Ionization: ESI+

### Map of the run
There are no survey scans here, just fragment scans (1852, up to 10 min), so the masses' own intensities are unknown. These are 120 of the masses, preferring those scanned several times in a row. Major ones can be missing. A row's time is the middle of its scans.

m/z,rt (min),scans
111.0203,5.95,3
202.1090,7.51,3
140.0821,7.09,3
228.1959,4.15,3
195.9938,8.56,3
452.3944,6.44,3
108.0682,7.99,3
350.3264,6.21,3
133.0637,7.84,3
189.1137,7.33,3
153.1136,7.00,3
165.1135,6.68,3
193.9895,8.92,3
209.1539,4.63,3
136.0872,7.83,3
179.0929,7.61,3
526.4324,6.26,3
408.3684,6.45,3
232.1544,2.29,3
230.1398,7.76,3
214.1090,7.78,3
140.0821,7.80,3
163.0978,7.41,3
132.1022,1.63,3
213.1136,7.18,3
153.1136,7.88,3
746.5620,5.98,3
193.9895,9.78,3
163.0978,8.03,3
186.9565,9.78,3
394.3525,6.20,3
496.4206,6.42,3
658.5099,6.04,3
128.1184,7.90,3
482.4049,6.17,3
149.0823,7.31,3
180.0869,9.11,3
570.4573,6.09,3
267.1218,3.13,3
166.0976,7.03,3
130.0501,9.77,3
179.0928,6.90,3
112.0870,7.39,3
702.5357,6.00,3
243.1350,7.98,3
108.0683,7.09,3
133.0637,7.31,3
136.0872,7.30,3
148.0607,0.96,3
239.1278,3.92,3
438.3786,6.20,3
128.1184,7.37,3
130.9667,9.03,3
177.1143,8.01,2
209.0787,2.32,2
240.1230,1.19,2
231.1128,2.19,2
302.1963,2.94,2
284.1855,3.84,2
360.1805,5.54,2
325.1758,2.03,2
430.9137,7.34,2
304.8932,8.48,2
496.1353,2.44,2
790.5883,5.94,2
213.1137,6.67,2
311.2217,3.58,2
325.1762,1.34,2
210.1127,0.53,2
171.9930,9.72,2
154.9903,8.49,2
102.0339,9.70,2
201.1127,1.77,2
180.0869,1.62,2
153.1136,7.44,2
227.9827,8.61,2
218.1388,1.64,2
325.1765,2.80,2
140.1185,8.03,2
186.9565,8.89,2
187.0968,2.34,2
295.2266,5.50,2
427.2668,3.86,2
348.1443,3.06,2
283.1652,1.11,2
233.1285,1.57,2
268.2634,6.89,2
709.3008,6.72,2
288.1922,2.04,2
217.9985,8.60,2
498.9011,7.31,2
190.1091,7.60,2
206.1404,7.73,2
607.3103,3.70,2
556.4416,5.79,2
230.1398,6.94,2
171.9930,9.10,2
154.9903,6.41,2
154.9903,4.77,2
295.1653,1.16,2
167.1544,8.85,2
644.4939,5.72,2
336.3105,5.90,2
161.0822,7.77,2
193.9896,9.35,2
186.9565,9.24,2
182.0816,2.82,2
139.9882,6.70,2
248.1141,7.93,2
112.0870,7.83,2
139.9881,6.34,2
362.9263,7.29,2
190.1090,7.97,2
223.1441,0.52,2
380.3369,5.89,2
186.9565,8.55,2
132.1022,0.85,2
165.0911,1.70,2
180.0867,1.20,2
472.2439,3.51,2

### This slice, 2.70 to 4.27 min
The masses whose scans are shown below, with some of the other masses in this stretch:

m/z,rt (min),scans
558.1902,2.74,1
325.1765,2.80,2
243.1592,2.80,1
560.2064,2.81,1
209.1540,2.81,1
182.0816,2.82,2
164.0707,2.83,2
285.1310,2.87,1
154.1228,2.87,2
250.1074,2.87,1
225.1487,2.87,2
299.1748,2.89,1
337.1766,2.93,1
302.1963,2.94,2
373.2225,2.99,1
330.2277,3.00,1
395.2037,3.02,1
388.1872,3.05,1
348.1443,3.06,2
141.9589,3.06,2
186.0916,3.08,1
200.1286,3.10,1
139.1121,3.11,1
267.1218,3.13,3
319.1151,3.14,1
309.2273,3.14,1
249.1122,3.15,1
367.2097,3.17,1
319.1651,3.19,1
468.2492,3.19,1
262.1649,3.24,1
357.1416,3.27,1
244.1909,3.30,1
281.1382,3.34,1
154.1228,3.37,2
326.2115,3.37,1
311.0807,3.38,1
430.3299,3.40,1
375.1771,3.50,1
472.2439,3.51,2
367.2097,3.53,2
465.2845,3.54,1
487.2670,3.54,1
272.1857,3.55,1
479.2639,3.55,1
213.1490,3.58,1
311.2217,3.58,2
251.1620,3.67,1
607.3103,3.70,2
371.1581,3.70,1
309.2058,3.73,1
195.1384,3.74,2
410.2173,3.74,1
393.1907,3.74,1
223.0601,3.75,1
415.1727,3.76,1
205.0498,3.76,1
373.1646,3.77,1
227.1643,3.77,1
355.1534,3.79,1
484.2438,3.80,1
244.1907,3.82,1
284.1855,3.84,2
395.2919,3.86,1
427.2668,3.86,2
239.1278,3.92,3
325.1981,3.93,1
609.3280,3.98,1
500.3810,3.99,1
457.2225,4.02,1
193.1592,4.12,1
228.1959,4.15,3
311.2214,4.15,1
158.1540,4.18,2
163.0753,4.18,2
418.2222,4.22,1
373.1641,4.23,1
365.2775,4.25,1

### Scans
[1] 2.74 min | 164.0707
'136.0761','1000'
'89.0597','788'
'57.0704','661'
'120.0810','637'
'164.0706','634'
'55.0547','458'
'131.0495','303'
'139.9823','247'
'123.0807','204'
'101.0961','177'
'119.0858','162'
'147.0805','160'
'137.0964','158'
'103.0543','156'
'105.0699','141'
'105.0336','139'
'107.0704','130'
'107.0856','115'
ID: The ion is C9H10NO2+.

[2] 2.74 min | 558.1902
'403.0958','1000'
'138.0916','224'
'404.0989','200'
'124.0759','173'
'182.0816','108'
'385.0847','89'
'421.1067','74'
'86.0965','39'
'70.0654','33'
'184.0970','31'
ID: By mass alone: 138.0916 C8H12NO+, 124.0759 C7H10NO+. Formula: undetermined. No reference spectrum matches.

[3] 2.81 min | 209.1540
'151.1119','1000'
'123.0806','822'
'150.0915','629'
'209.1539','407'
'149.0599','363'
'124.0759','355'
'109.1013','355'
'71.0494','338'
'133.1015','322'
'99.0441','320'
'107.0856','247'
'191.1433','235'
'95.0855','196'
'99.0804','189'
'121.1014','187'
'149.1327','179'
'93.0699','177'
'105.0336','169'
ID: Ion C13H21O2+, likely [M+H]+ of C13H20O2; structure open.
Ranked candidates for C13H20O2 [M+H]+:
CC(=O)C=CC12OC1(C)CCCC2(C)C 0.11
3,5,5-trimethyl-4-(3-oxobutyl)cyclohex-2-en-1-one, CC(=O)CCC1C(C)=CC(=O)CC1(C)C 0.09
something else 0.80
Fragment ions:
209.1539 C13H21O2+ (precursor)
191.1433 C13H19O+ (loss of H2O)
151.1119 C10H15O+ (loss of C3H6O)
149.1327 C11H17+ (loss of C2H4O2)
133.1015 C10H13+ (loss of C3H8O2)
123.0806 C8H11O+ (loss of C5H10O)
121.1014 C9H13+ (loss of C4H8O2)
109.1013 C8H13+
107.0856 C8H11+
105.0336 C7H5O+
99.0804 C6H11O+
99.0441 C5H7O2+
95.0855 C7H11+
93.0699 C7H9+
71.0494 C4H7O+

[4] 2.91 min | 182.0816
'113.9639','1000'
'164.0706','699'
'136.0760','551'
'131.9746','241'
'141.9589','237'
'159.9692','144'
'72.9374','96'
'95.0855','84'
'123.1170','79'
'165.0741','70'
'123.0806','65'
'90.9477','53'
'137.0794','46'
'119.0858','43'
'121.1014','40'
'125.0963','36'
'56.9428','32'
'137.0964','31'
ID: Ion C9H12NO3+, likely [M+H]+ of C9H11NO3; structure open. Much of the strong signal is not assigned to this ion.

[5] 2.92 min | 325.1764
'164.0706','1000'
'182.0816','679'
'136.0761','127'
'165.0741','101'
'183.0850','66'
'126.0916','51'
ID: Tentative composition C16H25N2O5+. Another ion of the same compound would help confirm this.
Fragment ions:
182.0816 C9H12NO3+
164.0706 C9H10NO2+
136.0761 C8H10NO+
126.0916 C7H12NO+

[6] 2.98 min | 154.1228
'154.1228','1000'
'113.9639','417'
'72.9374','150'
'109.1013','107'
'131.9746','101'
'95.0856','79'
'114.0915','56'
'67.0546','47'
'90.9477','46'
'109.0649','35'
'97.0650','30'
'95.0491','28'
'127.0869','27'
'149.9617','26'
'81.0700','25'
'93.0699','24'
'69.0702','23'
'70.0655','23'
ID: Tentative composition C9H16NO+.

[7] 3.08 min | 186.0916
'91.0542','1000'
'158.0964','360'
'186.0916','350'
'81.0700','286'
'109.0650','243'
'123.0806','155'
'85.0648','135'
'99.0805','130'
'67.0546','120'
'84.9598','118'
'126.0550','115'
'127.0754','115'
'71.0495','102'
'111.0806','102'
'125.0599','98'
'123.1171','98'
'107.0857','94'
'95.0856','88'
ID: Ion C12H12NO+, likely [M+H]+ of C12H11NO; structure open.
Fragment ions:
186.0916 C12H12NO+ (precursor)
158.0964 C11H12N+ (loss of CO)
109.0650 C7H9O+ (loss of C5H3N)
91.0542 C7H7+ (loss of C5H5NO)
81.0700 C6H9+
71.0495 C4H7O+
67.0546 C5H7+

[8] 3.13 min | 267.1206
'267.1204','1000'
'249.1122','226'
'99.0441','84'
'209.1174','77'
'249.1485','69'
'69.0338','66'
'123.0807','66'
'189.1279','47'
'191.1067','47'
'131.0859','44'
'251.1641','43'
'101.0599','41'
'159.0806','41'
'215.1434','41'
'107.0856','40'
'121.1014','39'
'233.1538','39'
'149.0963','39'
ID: Ion C12H20NaO5+, likely [M+Na]+ of C12H20O5; structure open. This scan alone may not settle the call.
Fragment ions:
267.1204 C12H20NaO5+ (precursor)
209.1174 C12H17O3+
191.1067 C12H15O2+
159.0806 C11H11O+
149.0963 C10H13O+
131.0859 C10H11+
123.0807 C8H11O+
121.1014 C9H13+
107.0856 C8H11+
101.0599 C5H9O2+
99.0441 C5H7O2+
69.0338 C4H5O+

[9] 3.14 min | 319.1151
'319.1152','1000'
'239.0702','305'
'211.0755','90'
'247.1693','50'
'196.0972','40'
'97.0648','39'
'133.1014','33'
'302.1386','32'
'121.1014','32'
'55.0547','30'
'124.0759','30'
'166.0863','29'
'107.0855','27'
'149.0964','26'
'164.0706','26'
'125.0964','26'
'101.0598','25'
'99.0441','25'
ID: Tentative composition C15H20NaO6+.

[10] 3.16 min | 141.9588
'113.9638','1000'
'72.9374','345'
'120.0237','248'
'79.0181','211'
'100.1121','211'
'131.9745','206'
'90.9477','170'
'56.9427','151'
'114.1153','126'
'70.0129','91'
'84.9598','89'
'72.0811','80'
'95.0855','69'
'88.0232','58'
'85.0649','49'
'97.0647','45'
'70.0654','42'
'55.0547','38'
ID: Reads as iron adduct ion (FeC3H4NO2+).

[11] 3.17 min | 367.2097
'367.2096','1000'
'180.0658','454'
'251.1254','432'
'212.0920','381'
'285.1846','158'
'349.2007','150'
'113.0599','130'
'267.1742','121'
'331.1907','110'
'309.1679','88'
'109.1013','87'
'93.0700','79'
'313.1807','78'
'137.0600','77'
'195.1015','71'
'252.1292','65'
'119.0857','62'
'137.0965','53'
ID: Tentative composition C18H32NaO6+. This scan alone may not settle the call.

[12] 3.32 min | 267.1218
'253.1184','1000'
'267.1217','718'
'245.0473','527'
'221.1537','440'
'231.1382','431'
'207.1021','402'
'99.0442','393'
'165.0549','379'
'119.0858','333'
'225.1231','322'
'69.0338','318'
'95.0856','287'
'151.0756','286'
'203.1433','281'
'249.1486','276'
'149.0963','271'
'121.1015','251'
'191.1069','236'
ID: Tentative composition C14H19O5+. This scan alone may not settle the call.
Fragment ions:
267.1217 C14H19O5+ (precursor)
207.1021 C12H15O3+ (loss of C2H4O2)
191.1069 C12H15O2+ (loss of C2H4O3)
165.0549 C9H9O3+
151.0756 C9H11O2+
149.0963 C10H13O+
121.1015 C9H13+
119.0858 C9H11+
99.0442 C5H7O2+
95.0856 C7H11+
69.0338 C4H5O+

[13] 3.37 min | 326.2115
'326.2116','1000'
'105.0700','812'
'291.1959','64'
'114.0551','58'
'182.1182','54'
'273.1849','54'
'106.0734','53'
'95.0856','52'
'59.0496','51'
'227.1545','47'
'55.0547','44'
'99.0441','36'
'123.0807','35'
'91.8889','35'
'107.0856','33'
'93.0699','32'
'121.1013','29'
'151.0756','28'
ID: Tentative composition C21H28NO2+.
Fragment ions:
326.2116 C21H28NO2+ (precursor)
273.1849 C18H25O2+ (loss of C3H3N)
182.1182 C10H16NO2+
123.0807 C8H11O+
114.0551 C5H8NO2+
107.0856 C8H11+
105.0700 C8H9+
99.0441 C5H7O2+
95.0856 C7H11+
59.0496 C3H7O+
55.0547 C4H7+

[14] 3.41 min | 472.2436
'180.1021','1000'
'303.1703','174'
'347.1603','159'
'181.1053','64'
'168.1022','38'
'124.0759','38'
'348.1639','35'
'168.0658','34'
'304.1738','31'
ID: Ion C25H34N3O6+, likely [M+H]+ of C25H33N3O6; structure open. This scan alone may not settle the call.
Fragment ions:
347.1603 C18H23N2O5+
303.1703 C17H23N2O3+
180.1021 C10H14NO2+

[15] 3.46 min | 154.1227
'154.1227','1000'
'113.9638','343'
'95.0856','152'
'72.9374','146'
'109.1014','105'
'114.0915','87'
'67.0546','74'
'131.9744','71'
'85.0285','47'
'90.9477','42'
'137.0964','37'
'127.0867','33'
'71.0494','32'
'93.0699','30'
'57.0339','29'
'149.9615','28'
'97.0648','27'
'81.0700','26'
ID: Tentative composition C9H16NO+.

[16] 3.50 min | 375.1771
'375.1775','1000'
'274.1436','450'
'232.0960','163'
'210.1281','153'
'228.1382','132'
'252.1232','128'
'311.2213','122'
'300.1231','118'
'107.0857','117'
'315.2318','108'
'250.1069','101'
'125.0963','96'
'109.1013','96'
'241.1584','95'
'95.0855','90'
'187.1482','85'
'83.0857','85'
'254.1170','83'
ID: By mass alone: 125.0963 C8H13O+, 109.1013 C8H13+, 107.0857 C8H11+, 95.0855 C7H11+, 83.0857 C6H11+. Formula: undetermined. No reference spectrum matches.

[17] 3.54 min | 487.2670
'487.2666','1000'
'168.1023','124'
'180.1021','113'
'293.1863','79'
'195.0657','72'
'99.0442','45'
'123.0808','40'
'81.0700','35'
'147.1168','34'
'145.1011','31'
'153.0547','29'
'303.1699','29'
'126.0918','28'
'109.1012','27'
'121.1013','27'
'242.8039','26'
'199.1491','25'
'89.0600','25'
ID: The ion is C26H40NaO7+. Another ion of the same compound would help confirm this.

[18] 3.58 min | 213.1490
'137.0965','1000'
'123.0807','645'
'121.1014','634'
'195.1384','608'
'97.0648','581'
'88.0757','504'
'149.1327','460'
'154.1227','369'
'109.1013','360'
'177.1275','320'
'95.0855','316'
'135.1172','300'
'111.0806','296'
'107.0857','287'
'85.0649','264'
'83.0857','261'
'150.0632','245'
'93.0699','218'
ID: Neutral losses: H2O to 195.1384, 2 H2O to 177.1275, CH2O2 + H2O to 149.1327. By mass alone: 154.1227 C9H16NO+, 149.1327 C11H17+, 137.0965 C9H13O+, 135.1172 C10H15+, 123.0807 C8H11O+, 121.1014 C9H13+, 111.0806 C7H11O+, 109.1013 C8H13+, 107.0857 C8H11+, 97.0648 C6H9O+, 95.0855 C7H11+, 93.0699 C7H9+, 85.0649 C5H9O+, 83.0857 C6H11+. Formula: undetermined. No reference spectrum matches.

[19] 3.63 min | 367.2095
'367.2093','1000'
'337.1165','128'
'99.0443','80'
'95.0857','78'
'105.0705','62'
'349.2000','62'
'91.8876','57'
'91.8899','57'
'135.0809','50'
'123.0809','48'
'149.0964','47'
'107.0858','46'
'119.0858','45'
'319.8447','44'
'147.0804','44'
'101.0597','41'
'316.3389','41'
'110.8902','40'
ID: Tentative composition C18H32NaO6+.
Fragment ions:
367.2093 C18H32NaO6+ (precursor)
349.2000 C18H30NaO5+ (loss of H2O)
149.0964 C10H13O+
147.0804 C10H11O+
135.0809 C9H11O+
123.0809 C8H11O+
119.0858 C9H11+
107.0858 C8H11+
105.0705 C8H9+
101.0597 C5H9O2+
99.0443 C5H7O2+
95.0857 C7H11+

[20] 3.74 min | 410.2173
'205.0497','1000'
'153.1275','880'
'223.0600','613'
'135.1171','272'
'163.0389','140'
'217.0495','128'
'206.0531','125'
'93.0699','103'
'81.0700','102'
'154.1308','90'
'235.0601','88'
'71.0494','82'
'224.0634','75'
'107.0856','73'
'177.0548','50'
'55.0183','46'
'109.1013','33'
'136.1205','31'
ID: [M+NH4]+ of C21H28O7; a weak lead is CC(=CCOc1c(CCC(=O)O)c(O)cc2occc12)CCC(O)C(C)(C)O or something close to it.
Ranked candidates for C21H28O7 [M+NH4]+:
CC(=CCOc1c(CCC(=O)O)c(O)cc2occc12)CCC(O)C(C)(C)O 0.22
something else 0.78
Fragment ions:
235.0601 C12H11O5+
223.0600 C11H11O5+
217.0495 C12H9O4+
205.0497 C11H9O4+
177.0548 C10H9O3+
163.0389 C9H7O3+
153.1275 C10H17O+
135.1171 C10H15+
107.0856 C8H11+
93.0699 C7H9+
81.0700 C6H9+
71.0494 C4H7O+
55.0183 C3H3O+

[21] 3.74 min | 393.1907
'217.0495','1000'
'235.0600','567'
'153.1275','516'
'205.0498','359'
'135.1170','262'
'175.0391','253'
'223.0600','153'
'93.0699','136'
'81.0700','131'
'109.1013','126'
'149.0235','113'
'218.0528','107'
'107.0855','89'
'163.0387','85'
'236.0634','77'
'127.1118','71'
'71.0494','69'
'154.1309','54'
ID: Appears at about the same time as scan 20, and together they fit one molecule, C21H28O7, as [M+NH4]+ there and [M+H]+ here. The ion is then C21H29O7+.
Ranked candidates for C21H28O7 [M+H]+:
CC(=CCOc1c(CCC(=O)O)c(O)cc2occc12)CCC(O)C(C)(C)O 0.06
Cochlearol P, CC12CCC(O)C(C)(C)C1CCC(CC(=O)c1cc(O)ccc1O)(C(=O)O)O2 0.04
something else 0.90
Fragment ions:
235.0600 C12H11O5+
223.0600 C11H11O5+
217.0495 C12H9O4+
205.0498 C11H9O4+
175.0391 C10H7O3+
163.0387 C9H7O3+
153.1275 C10H17O+
149.0235 C8H5O3+
135.1170 C10H15+
127.1118 C8H15O+
109.1013 C8H13+
107.0855 C8H11+
93.0699 C7H9+
81.0700 C6H9+
71.0494 C4H7O+

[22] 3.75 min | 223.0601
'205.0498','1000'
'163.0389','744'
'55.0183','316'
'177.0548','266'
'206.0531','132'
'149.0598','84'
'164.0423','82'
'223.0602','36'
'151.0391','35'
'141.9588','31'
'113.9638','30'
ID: The ion is C11H11O5+.
Fragment ions:
223.0602 C11H11O5+ (precursor)
205.0498 C11H9O4+ (loss of H2O)
177.0548 C10H9O3+ (loss of CH2O2)
163.0389 C9H7O3+ (loss of C2H4O2)
149.0598 C9H9O2+ (loss of C2H2O3)
55.0183 C3H3O+

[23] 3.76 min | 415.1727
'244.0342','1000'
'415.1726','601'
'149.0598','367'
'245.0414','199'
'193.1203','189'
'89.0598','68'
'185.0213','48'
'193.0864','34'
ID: Elutes with scan 20, and the two masses fit one molecule, C21H28O7, as [M+NH4]+ there and [M+Na]+ here. So this ion is probably C21H28NaO7+.
Ranked candidates for C21H28O7 [M+Na]+:
CC(=CCOc1c(CCC(=O)O)c(O)cc2occc12)CCC(O)C(C)(C)O 0.14
COc1cc2ccc(=O)oc2c(OC)c1OCC=C(C)CCC(O)C(C)(C)O (in silico) 0.12
Altissimacoumarin C, COc1cc2ccc(=O)oc2c(OC)c1OCC(O)C(C)(O)CCC=C(C)C 0.05
something else 0.69
Fragment ions:
415.1726 C21H28NaO7+ (precursor)
245.0414 C11H10NaO5+
244.0342 C11H9NaO5+•
193.1203 C10H18NaO2+
185.0213 C9H6NaO3+
149.0598 C9H9O2+
89.0598 C4H9O2+

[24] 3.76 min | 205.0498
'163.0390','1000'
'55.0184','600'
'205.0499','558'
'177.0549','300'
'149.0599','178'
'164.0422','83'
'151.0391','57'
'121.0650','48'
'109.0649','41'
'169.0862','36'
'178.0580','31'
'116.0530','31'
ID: The ion is C11H9O4+.
Fragment ions:
205.0499 C11H9O4+ (precursor)
177.0549 C10H9O3+ (loss of CO)
163.0390 C9H7O3+ (loss of C2H2O)
151.0391 C8H7O3+ (loss of C3H2O)
149.0599 C9H9O2+ (loss of C2O2)
121.0650 C8H9O+ (loss of C3O3)
55.0184 C3H3O+

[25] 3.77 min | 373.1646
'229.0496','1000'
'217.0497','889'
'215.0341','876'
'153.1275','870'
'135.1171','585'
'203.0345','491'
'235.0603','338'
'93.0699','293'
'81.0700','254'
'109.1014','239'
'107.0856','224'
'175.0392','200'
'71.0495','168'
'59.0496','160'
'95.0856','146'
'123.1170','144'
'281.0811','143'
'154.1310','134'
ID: Ion C21H25O6+, likely [M+H]+ of C21H24O6; structure open.
Ranked candidates for C21H24O6 [M+H]+:
CC(=CCOc1c2occc2cc2ccc(=O)oc12)CCC(O)C(C)(C)O 0.26
6',7'-Dihydroxybergamottin, CC(=CCOc1c2ccoc2cc2oc(=O)ccc12)CCC(O)C(C)(C)O 0.23
something else 0.51
Fragment ions:
235.0603 C12H11O5+
229.0496 C13H9O4+
217.0497 C12H9O4+
215.0341 C12H7O4+
203.0345 C11H7O4+
175.0392 C10H7O3+
153.1275 C10H17O+
135.1171 C10H15+
123.1170 C9H15+
109.1014 C8H13+
107.0856 C8H11+
95.0856 C7H11+
93.0699 C7H9+
81.0700 C6H9+
71.0495 C4H7O+
59.0496 C3H7O+

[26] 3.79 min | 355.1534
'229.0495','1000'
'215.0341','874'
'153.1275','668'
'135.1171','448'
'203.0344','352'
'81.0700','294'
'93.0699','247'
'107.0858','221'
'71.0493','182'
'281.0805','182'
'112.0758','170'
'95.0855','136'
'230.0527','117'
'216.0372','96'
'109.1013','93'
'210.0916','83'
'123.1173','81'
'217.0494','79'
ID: Elutes with scan 25, and the two masses fit one molecule, C21H24O6, as [M+H]+ there and [M+H-H2O]+ here. That would make the ion C21H23O5+.
Fragment ions:
281.0805 C17H13O4+ (loss of C4H10O)
229.0495 C13H9O4+
217.0494 C12H9O4+
215.0341 C12H7O4+
203.0344 C11H7O4+
153.1275 C10H17O+
135.1171 C10H15+
123.1173 C9H15+
109.1013 C8H13+
107.0858 C8H11+
95.0855 C7H11+
93.0699 C7H9+
81.0700 C6H9+
71.0493 C4H7O+

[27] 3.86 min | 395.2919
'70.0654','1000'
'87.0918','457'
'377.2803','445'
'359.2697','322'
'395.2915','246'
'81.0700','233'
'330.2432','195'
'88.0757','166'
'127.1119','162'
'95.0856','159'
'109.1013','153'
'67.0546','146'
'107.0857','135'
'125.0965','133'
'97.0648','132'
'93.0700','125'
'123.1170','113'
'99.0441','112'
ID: The ion is C22H39N2O4+.
Fragment ions:
395.2915 C22H39N2O4+ (precursor)
377.2803 C22H37N2O3+ (loss of H2O)
359.2697 C22H35N2O2+ (loss of 2 H2O)
330.2432 C21H32NO2+
127.1119 C8H15O+
125.0965 C8H13O+
123.1170 C9H15+
109.1013 C8H13+
107.0857 C8H11+
99.0441 C5H7O2+
97.0648 C6H9O+
95.0856 C7H11+
93.0700 C7H9+
88.0757 C4H10NO+
87.0918 C4H11N2+
81.0700 C6H9+
70.0654 C4H8N+
67.0546 C5H7+

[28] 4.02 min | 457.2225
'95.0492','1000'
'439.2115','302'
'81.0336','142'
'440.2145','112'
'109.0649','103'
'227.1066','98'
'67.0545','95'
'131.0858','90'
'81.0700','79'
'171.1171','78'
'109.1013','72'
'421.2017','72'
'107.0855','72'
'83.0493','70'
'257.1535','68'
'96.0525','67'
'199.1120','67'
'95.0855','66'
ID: The ion is C26H33O7+.
Fragment ions:
439.2115 C26H31O6+ (loss of H2O)
421.2017 C26H29O5+ (loss of 2 H2O)
257.1535 C17H21O2+
227.1066 C15H15O2+
199.1120 C14H15O+
171.1171 C13H15+
131.0858 C10H11+
109.1013 C8H13+
109.0649 C7H9O+
107.0855 C8H11+
95.0855 C7H11+
95.0492 C6H7O+
83.0493 C5H7O+
81.0700 C6H9+
81.0336 C5H5O+
67.0545 C5H7+

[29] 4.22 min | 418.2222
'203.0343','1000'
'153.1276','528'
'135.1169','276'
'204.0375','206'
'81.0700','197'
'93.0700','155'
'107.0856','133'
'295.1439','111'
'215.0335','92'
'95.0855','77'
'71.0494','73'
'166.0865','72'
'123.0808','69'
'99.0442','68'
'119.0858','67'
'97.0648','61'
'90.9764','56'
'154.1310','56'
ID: Ion C23H32NO6+, likely [M+NH4]+ of C23H28O6; structure open. Class: Coumarins and derivatives.
Ranked candidates for C23H28O6 [M+NH4]+:
CCOC(C)(C)C(O)CCC(C)=CCOc1c2ccoc2cc2oc(=O)ccc12 0.09
CCOC(C)(C)C(O)CCC(C)=CCOc1c2occc2cc2ccc(=O)oc12 (in silico) 0.05
CCOC(CCC(C)=CCOc1c2occc2cc2ccc(=O)oc12)C(C)(C)O 0.04
something else 0.82
Fragment ions:
215.0335 C12H7O4+
203.0343 C11H7O4+
166.0865 C9H12NO2+
153.1276 C10H17O+
135.1169 C10H15+
123.0808 C8H11O+
119.0858 C9H11+
107.0856 C8H11+
99.0442 C5H7O2+
97.0648 C6H9O+
95.0855 C7H11+
93.0700 C7H9+
81.0700 C6H9+
71.0494 C4H7O+

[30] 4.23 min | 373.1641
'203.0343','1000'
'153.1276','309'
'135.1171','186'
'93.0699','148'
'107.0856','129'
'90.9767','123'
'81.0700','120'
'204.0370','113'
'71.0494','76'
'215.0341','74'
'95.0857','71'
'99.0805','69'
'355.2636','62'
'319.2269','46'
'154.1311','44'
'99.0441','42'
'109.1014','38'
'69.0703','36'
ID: Ion C21H25O6+, likely [M+H]+ of C21H24O6; structure open. Class: Coumarins and derivatives.
Ranked candidates for C21H24O6 [M+H]+:
6',7'-Dihydroxybergamottin, CC(=CCOc1c2ccoc2cc2oc(=O)ccc12)CCC(O)C(C)(C)O 0.47
CC(=CCOc1c2occc2cc2ccc(=O)oc12)CCC(O)C(C)(C)O 0.15
CC(=CCOc1cc(=O)oc2cc3occc3cc12)CCC(O)C(C)(C)O 0.06
something else 0.32
Fragment ions:
215.0341 C12H7O4+
203.0343 C11H7O4+
153.1276 C10H17O+
135.1171 C10H15+
107.0856 C8H11+
99.0805 C6H11O+
99.0441 C5H7O2+
95.0857 C7H11+
93.0699 C7H9+
81.0700 C6H9+
71.0494 C4H7O+

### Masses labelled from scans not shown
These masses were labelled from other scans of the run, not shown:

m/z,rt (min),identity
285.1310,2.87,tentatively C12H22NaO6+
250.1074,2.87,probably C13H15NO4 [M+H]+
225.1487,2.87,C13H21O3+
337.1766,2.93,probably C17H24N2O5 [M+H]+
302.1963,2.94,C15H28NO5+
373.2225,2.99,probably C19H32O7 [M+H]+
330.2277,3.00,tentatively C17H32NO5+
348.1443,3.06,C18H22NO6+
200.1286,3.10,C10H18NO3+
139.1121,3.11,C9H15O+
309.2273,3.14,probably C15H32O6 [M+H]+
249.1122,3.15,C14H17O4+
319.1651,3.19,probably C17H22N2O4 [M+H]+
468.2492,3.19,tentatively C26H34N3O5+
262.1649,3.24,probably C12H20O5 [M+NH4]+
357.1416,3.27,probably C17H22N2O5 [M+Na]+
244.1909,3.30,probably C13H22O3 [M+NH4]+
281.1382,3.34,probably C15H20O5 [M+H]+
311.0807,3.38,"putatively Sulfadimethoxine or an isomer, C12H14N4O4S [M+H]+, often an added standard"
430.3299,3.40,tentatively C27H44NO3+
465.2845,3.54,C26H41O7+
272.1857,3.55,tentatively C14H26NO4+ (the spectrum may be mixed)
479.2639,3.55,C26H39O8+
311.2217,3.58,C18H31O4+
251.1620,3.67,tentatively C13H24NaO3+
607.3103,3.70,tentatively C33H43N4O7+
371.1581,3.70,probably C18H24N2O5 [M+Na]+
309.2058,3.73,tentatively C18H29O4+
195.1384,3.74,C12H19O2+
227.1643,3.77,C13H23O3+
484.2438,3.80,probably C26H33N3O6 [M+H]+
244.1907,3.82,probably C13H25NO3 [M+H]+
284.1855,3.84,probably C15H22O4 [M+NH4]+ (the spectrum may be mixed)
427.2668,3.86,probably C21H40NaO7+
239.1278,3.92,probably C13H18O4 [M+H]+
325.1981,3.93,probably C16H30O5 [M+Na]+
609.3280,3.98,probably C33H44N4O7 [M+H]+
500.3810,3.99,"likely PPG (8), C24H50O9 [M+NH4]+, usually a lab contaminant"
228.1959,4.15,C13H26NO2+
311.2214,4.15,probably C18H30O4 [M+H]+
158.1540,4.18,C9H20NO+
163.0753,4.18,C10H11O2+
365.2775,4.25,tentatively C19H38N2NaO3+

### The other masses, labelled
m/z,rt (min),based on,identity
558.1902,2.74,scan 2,unlabelled
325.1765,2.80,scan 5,tentatively C16H25N2O5+
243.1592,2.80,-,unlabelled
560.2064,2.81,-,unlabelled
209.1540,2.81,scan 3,probably C13H20O2 [M+H]+
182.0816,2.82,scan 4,probably C9H11NO3 [M+H]+ (the spectrum may be mixed)
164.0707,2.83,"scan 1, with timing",probably [M+H-H2O]+ of the molecule that gives 182.0816 (C9H11NO3)
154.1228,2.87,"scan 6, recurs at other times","tentatively C9H16NO+ (perhaps background, or a peak's tail)"
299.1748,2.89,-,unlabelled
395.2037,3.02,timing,probably [M+Na]+ of the molecule that gives 373.2225 (C19H32O7)
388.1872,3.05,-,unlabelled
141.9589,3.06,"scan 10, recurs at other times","probably an iron adduct ion (perhaps background, or a peak's tail)"
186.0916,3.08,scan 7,probably C12H11NO [M+H]+
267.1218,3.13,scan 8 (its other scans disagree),probably C12H20O5 [M+Na]+
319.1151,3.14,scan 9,tentatively C15H20NaO6+
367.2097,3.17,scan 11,tentatively C18H32NaO6+
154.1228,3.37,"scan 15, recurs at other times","tentatively C9H16NO+ (perhaps background, or a peak's tail)"
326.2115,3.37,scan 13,tentatively C21H28NO2+
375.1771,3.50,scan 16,unlabelled
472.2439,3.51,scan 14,probably C25H33N3O6 [M+H]+
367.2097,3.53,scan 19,tentatively C18H32NaO6+
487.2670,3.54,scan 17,probably C26H40NaO7+
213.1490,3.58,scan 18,unlabelled
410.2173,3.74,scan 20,"tentatively CC(=CCOc1c(CCC(=O)O)c(O)cc2occc12)CCC(O)C(C)(C)O or an isomer, C21H28O7 [M+NH4]+"
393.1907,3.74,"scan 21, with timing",probably [M+H]+ of the molecule that gives 410.2173 (C21H28O7)
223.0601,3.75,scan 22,C11H11O5+
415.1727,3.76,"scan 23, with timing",probably [M+Na]+ of the molecule that gives 410.2173 (C21H28O7)
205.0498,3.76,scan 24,C11H9O4+
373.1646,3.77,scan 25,probably C21H24O6 [M+H]+
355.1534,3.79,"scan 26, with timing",probably [M+H-H2O]+ of the molecule that gives 373.1646 (C21H24O6)
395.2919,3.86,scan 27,C22H39N2O4+
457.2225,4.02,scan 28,C26H33O7+
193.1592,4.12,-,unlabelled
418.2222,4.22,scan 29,probably C23H28O6 [M+NH4]+
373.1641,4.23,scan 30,probably C21H24O6 [M+H]+

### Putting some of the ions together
- At 2.82 min, 2 masses probably come from one molecule, C9H11NO3: 182.0816 [M+H]+ and 164.0707 [M+H-H2O]+.
- At 2.99 min, 2 masses probably come from one molecule, C19H32O7: 373.2225 [M+H]+ and 395.2037 [M+Na]+.
- At 3.74 min, 3 masses probably come from one molecule, tentatively CC(=CCOc1c(CCC(=O)O)c(O)cc2occc12)CCC(O)C(C)(C)O or an isomer (C21H28O7): 410.2173 [M+NH4]+, 393.1907 [M+H]+ and 415.1727 [M+Na]+.
- At 3.77 min, 2 masses probably come from one molecule, C21H24O6: 373.1646 [M+H]+ and 355.1534 [M+H-H2O]+.